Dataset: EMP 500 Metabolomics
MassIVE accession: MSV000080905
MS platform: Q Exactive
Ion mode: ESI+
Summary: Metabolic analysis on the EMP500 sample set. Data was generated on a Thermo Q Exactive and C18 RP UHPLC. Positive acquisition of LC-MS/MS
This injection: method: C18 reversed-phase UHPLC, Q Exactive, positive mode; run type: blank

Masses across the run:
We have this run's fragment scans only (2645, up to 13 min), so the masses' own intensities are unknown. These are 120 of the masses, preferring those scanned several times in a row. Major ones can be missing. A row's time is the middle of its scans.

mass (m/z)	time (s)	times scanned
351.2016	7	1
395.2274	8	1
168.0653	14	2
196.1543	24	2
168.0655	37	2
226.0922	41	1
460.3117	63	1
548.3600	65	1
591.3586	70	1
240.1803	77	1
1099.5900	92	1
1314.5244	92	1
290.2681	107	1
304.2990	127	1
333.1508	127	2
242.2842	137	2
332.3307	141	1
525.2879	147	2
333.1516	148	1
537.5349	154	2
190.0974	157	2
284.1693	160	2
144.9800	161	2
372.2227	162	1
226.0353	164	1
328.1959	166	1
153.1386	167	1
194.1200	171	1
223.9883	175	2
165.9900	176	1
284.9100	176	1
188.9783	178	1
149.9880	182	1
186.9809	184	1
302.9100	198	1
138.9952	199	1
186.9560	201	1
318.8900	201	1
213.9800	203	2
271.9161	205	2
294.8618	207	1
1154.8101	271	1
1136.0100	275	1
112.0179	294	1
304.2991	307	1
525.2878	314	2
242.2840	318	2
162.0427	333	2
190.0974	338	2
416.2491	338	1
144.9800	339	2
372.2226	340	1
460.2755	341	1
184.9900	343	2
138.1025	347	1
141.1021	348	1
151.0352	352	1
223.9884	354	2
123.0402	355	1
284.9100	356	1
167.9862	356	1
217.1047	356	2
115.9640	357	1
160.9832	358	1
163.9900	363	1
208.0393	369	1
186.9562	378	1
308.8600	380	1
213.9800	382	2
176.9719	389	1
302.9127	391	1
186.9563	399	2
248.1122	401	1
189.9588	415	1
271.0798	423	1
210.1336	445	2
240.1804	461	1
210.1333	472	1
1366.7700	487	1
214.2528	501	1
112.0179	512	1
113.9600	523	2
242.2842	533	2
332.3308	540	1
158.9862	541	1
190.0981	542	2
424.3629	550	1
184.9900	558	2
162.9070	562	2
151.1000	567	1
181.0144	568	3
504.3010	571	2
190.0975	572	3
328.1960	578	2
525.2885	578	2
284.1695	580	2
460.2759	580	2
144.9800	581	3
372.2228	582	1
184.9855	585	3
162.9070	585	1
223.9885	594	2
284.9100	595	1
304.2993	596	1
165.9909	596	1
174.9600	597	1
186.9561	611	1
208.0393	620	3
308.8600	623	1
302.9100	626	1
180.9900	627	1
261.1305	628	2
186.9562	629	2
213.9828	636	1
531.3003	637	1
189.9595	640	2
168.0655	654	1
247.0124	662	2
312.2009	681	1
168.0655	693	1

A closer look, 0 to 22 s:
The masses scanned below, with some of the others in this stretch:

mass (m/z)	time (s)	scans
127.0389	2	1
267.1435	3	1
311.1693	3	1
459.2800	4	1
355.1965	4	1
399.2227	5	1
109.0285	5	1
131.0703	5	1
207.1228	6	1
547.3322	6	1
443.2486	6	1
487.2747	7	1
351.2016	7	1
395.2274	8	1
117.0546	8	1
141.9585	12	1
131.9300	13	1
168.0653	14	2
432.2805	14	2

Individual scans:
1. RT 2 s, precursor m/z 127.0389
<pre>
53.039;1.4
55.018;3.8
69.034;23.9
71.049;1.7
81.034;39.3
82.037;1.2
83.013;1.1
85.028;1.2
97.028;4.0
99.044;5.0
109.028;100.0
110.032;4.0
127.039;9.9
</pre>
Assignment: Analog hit: a known compound | Cc1cc(O)c(C)o1 | [M+H]+ | delta +13.9793 | +O -H2. Formula C6H6O3, [M+H]+. Most simply CH2 oxidized to a carbonyl, position undetermined. Treat the relationship as a lead only.
Assigned peaks:
  55.018 C3H3O+ (C3H4O2 lost)
  69.034 C4H5O+ (C2H2O2 lost)
  71.049 C4H7O+ (C2O2 lost)
  81.034 C5H5O+ (CH2O2 lost)
  83.013 C4H3O2+ (C2H4O lost)
  85.028 C4H5O2+ (C2H2O lost)
  99.044 C5H7O2+ (CO lost)
  109.028 C6H5O2+ (H2O lost)
  127.039 precursor

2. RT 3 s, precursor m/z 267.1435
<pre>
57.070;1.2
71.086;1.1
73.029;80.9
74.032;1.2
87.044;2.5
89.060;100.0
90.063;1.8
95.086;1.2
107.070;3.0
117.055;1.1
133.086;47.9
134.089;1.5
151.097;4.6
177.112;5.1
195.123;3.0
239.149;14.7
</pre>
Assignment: C11H23O7+; most likely C11H22O7 as [M+H]+. No structure assigned. Class: Carboxylic acids and derivatives.
Chance of each structure for C11H22O7 [M+H]+:
  O=COCCOCCOCCOCCOCCO (in silico) (0.22)
  none of these (0.78)
Assigned peaks:
  73.029 C3H5O2+ (C8H18O5 lost)
  89.060 C4H9O2+ (C7H14O5 lost)
  151.097 C6H15O4+ (C5H8O3 lost)
  239.149 C10H23O6+ (CO lost)

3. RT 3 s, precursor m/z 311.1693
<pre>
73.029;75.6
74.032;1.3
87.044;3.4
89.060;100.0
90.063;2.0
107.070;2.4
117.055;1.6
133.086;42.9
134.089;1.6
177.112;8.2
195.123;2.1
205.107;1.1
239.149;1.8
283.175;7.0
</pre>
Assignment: Likely O=COCCOCCOCCOCCOCCOCCO (C13H26O8, [M+H]+).
Chance of each structure for C13H26O8 [M+H]+:
  O=COCCOCCOCCOCCOCCOCCO (0.71)
  O=C(O)CCOCCOCCOCCOCCOCCO (0.03)
  none of these (0.26)
Assigned peaks:
  73.029 C3H5O2+
  89.060 C4H9O2+
  283.175 C12H27O7+ (CO lost)

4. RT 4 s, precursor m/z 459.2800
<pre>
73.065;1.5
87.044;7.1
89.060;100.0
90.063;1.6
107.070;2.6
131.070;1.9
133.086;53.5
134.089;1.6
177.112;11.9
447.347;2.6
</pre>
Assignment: C20H42O11, seen as [M+H]+; assigned to decaethylene glycol, OCCOCCOCCOCCOCCOCCOCCOCCOCCOCCO.
Chance of each structure for C20H42O11 [M+H]+:
  decaethylene glycol, OCCOCCOCCOCCOCCOCCOCCOCCOCCOCCO (0.92)
  none of these (0.08)
Assigned peaks:
  87.044 C4H7O2+
  89.060 C4H9O2+

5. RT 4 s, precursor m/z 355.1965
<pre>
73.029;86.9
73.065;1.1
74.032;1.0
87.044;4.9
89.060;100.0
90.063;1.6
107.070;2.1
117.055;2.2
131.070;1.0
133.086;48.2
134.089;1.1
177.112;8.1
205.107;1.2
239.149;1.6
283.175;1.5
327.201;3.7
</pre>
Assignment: C15H31O9+; most likely C15H30O9 as [M+H]+. No structure assigned. Class: Carboxylic acids and derivatives.
Chance of each structure for C15H30O9 [M+H]+:
  O=COCCOCCOCCOCCOCCOCCOCCO (in silico) (0.22)
  none of these (0.78)
Assigned peaks:
  73.029 C3H5O2+
  87.044 C4H7O2+
  89.060 C4H9O2+

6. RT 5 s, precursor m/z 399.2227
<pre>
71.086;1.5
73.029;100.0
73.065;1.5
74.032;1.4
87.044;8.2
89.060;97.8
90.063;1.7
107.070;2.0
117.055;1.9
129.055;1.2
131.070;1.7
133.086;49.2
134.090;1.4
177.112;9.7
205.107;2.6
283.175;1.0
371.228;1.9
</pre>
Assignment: C17H35O10+; most likely C17H34O10 as [M+H]+. No structure assigned.
Chance of each structure for C17H34O10 [M+H]+:
  O=COCCOCCOCCOCCOCCOCCOCCOCCO (in silico) (0.17)
  O=C(O)CCOCCOCCOCCOCCOCCOCCOCCO (0.15)
  none of these (0.68)
Assigned peaks:
  73.029 C3H5O2+
  87.044 C4H7O2+
  89.060 C4H9O2+

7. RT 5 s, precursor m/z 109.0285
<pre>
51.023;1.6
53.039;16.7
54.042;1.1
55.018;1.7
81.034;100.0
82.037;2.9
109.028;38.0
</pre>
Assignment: Composition C6H5O2+; not identified further.
Assigned peaks:
  53.039 C4H5+ (C2O2 lost)
  81.034 C5H5O+ (CO lost)
  109.028 precursor

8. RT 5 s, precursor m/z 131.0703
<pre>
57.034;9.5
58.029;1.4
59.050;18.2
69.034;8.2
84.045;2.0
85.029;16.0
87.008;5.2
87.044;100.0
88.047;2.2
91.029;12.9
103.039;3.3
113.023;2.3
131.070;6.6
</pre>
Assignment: Composition C6H11O3+; not identified further. Possibly formed in the source.
Assigned peaks:
  57.034 C3H5O+ (C3H6O2 lost)
  59.050 C3H7O+ (C3H4O2 lost)
  69.034 C4H5O+ (C2H6O2 lost)
  85.029 C4H5O2+ (C2H6O lost)
  87.008 C3H3O3+ (C3H8 lost)
  87.044 C4H7O2+ (C2H4O lost)
  131.070 precursor

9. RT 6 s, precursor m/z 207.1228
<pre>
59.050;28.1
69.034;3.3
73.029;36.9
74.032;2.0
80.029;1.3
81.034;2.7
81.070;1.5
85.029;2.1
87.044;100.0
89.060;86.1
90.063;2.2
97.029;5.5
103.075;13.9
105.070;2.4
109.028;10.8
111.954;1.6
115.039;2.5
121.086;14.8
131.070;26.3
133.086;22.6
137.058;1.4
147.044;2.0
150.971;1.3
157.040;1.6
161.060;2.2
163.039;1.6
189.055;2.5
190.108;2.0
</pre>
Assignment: Tentatively methyl 3-[2-(2-methoxyethoxy)ethoxy]propanoate, COCCOCCOCCC(=O)OC (C9H18O5, [M+H]+).
Chance of each structure for C9H18O5 [M+H]+:
  methyl 3-[2-(2-methoxyethoxy)ethoxy]propanoate, COCCOCCOCCC(=O)OC (0.60)
  none of these (0.40)
Assigned peaks:
  59.050 C3H7O+ (C6H12O4 lost)
  73.029 C3H5O2+ (C6H14O3 lost)
  87.044 C4H7O2+ (C5H12O3 lost)
  89.060 C4H9O2+ (C5H10O3 lost)
  97.029 C5H5O2+
  103.075 C5H11O2+ (C4H8O3 lost)
  109.028 C6H5O2+
  121.086 C5H13O3+ (C4H6O2 lost)
  131.070 C6H11O3+ (C3H8O2 lost)

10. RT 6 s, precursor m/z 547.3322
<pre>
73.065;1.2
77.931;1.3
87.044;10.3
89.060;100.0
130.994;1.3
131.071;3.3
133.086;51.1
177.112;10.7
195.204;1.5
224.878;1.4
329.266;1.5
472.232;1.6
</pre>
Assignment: Likely dodecaethylene glycol, OCCOCCOCCOCCOCCOCCOCCOCCOCCOCCOCCOCCO or a close isomer (C24H50O13, [M+H]+). Class: Organooxygen compounds.
Chance of each structure for C24H50O13 [M+H]+:
  dodecaethylene glycol, OCCOCCOCCOCCOCCOCCOCCOCCOCCOCCOCCOCCO (0.42)
  none of these (0.58)
Assigned peaks:
  87.044 C4H7O2+
  89.060 C4H9O2+

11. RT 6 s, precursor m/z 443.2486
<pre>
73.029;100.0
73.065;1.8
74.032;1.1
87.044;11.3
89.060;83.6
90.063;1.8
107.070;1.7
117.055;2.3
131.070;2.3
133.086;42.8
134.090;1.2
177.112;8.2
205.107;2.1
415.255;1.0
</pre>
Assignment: C19H39O11+; most likely C19H38O11 as [M+H]+. No structure assigned.
Chance of each structure for C19H38O11 [M+H]+:
  O=COCCOCCOCCOCCOCCOCCOCCOCCOCCO (in silico) (0.17)
  O=C(O)CCOCCOCCOCCOCCOCCOCCOCCOCCO (0.05)
  none of these (0.78)
Assigned peaks:
  73.029 C3H5O2+
  87.044 C4H7O2+
  89.060 C4H9O2+

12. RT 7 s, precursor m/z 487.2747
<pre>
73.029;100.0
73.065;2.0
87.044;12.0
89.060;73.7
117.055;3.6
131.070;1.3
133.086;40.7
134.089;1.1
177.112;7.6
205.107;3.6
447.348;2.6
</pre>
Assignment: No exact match. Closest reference: undecaethylene glycol, OCCOCCOCCOCCOCCOCCOCCOCCOCCOCCOCCO ([M+H]+ 503.3062), shifted by -16.0313 (-CH4). That gives C21H42O12 ([M+H]+). Treat the relationship as a lead only.
Assigned peaks:
  73.029 C3H5O2+
  87.044 C4H7O2+
  89.060 C4H9O2+
  117.055 C5H9O3+
  131.070 C6H11O3+
  205.107 C9H17O5+

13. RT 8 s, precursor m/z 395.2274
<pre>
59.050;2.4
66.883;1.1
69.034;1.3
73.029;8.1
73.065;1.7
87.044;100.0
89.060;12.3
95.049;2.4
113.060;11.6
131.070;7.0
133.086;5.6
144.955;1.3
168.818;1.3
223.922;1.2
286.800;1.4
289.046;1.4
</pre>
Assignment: C18H35O9+; most likely C18H34O9 as [M+H]+. No structure assigned.
Chance of each structure for C18H34O9 [M+H]+:
  C=COCCOCCOCCOCCOCCOCCOCCOC(C)=O (0.17)
  C=COCCOCCOCCOCCOCCOCCOCCC(=O)OC (0.05)
  C#COCCOCCOCCOCCOCCOCCOCCOCCO (0.04)
  CC(=O)OCCOCCOCCOCCOCCOCC1COC(C)(C)O1 (in silico) (0.03)
  none of these (0.71)
Assigned peaks:
  73.029 C3H5O2+
  87.044 C4H7O2+
  89.060 C4H9O2+
  113.060 C6H9O2+
  131.070 C6H11O3+

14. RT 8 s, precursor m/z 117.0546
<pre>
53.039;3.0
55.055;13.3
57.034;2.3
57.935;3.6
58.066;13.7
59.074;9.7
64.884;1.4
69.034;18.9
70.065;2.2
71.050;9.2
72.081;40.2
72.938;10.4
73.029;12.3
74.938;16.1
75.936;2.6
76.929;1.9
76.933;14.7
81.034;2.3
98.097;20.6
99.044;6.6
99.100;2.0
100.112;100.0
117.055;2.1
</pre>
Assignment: C5H9O3+; most likely C5H8O3 as [M+H]+. No structure assigned. Much of the strong signal is not assigned to this ion.

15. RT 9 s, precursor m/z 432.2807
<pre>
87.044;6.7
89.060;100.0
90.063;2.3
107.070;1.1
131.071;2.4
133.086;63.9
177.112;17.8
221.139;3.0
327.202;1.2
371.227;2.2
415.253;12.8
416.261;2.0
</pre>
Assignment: Likely Nonaethylene glycol, OCCOCCOCCOCCOCCOCCOCCOCCOCCO (C18H38O10, [M+NH4]+).
Chance of each structure for C18H38O10 [M+NH4]+:
  Nonaethylene glycol, OCCOCCOCCOCCOCCOCCOCCOCCOCCO (0.88)
  none of these (0.12)
Assigned peaks:
  87.044 C4H7O2+
  89.060 C4H9O2+
  415.253 C18H39O10+ (NH3 lost)

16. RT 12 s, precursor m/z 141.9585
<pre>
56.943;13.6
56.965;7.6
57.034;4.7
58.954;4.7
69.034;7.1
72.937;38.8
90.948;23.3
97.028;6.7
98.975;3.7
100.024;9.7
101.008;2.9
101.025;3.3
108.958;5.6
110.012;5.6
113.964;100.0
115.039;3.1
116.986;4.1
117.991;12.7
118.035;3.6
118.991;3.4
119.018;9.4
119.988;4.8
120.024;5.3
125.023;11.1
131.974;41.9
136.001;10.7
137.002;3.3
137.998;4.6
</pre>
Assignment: Probably not a sample metabolite as such: iron adduct ion, FeC3H4NO2+.

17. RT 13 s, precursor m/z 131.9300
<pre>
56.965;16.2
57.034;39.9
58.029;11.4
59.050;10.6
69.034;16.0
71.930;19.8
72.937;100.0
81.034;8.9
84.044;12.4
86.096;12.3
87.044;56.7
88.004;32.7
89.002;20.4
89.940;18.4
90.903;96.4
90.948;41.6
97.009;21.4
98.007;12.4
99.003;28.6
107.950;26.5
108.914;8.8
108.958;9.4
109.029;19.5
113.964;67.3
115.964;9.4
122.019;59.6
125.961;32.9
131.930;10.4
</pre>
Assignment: Probably not a sample metabolite as such: iron adduct ion, FeC2H3NCl+.

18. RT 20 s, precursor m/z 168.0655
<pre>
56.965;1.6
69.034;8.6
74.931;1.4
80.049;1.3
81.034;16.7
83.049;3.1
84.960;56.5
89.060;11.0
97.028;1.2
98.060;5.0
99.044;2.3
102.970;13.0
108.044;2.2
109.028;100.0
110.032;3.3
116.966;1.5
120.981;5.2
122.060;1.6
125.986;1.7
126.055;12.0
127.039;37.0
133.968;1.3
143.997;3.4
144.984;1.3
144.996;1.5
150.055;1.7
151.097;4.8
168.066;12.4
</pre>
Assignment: Composition C8H10NO3+; not identified further.
Assigned peaks:
  69.034 C4H5O+ (C4H5NO2 lost)
  81.034 C5H5O+ (C3H5NO2 lost)
  98.060 C5H8NO+ (C3H2O2 lost)
  109.028 C6H5O2+ (C2H5NO lost)
  126.055 C6H8NO2+ (C2H2O lost)
  127.039 C6H7O3+ (C2H3N lost)
  168.066 precursor

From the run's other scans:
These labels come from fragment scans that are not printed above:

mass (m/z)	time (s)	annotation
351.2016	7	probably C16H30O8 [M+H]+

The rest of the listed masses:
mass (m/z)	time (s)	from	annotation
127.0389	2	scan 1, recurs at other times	probably C6H6O3 [M+H]+ (perhaps background, or a peak's tail)
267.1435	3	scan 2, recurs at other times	probably C11H22O7 [M+H]+ (perhaps background, or a peak's tail)
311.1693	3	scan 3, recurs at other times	likely O=COCCOCCOCCOCCOCCOCCO, C13H26O8 [M+H]+, usually a lab contaminant (perhaps background, or a peak's tail)
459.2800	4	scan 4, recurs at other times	decaethylene glycol, C20H42O11 [M+H]+, usually a lab contaminant (perhaps background, or a peak's tail)
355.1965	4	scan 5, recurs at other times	probably C15H30O9 [M+H]+ (perhaps background, or a peak's tail)
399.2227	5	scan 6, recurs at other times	probably C17H34O10 [M+H]+ (perhaps background, or a peak's tail)
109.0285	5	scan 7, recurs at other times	C6H5O2+ (perhaps background, or a peak's tail)
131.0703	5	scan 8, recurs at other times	C6H11O3+ (perhaps background, or a peak's tail)
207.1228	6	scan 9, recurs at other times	tentatively methyl 3-[2-(2-methoxyethoxy)ethoxy]propanoate, C9H18O5 [M+H]+, usually a lab contaminant (perhaps background, or a peak's tail)
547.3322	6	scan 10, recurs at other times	likely dodecaethylene glycol or an isomer, C24H50O13 [M+H]+, usually a lab contaminant (perhaps background, or a peak's tail)
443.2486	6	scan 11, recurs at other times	probably C19H38O11 [M+H]+ (perhaps background, or a peak's tail)
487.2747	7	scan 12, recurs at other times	probably C21H42O12 [M+H]+ (perhaps background, or a peak's tail)
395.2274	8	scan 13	probably C18H34O9 [M+H]+
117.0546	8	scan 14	probably C5H8O3 [M+H]+ (the spectrum may be mixed)
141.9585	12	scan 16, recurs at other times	probably an iron adduct ion (perhaps background, or a peak's tail)
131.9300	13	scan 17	probably an iron adduct ion
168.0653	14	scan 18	C8H10NO3+
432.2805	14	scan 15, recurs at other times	likely Nonaethylene glycol, C18H38O10 [M+NH4]+, usually a lab contaminant (perhaps background, or a peak's tail)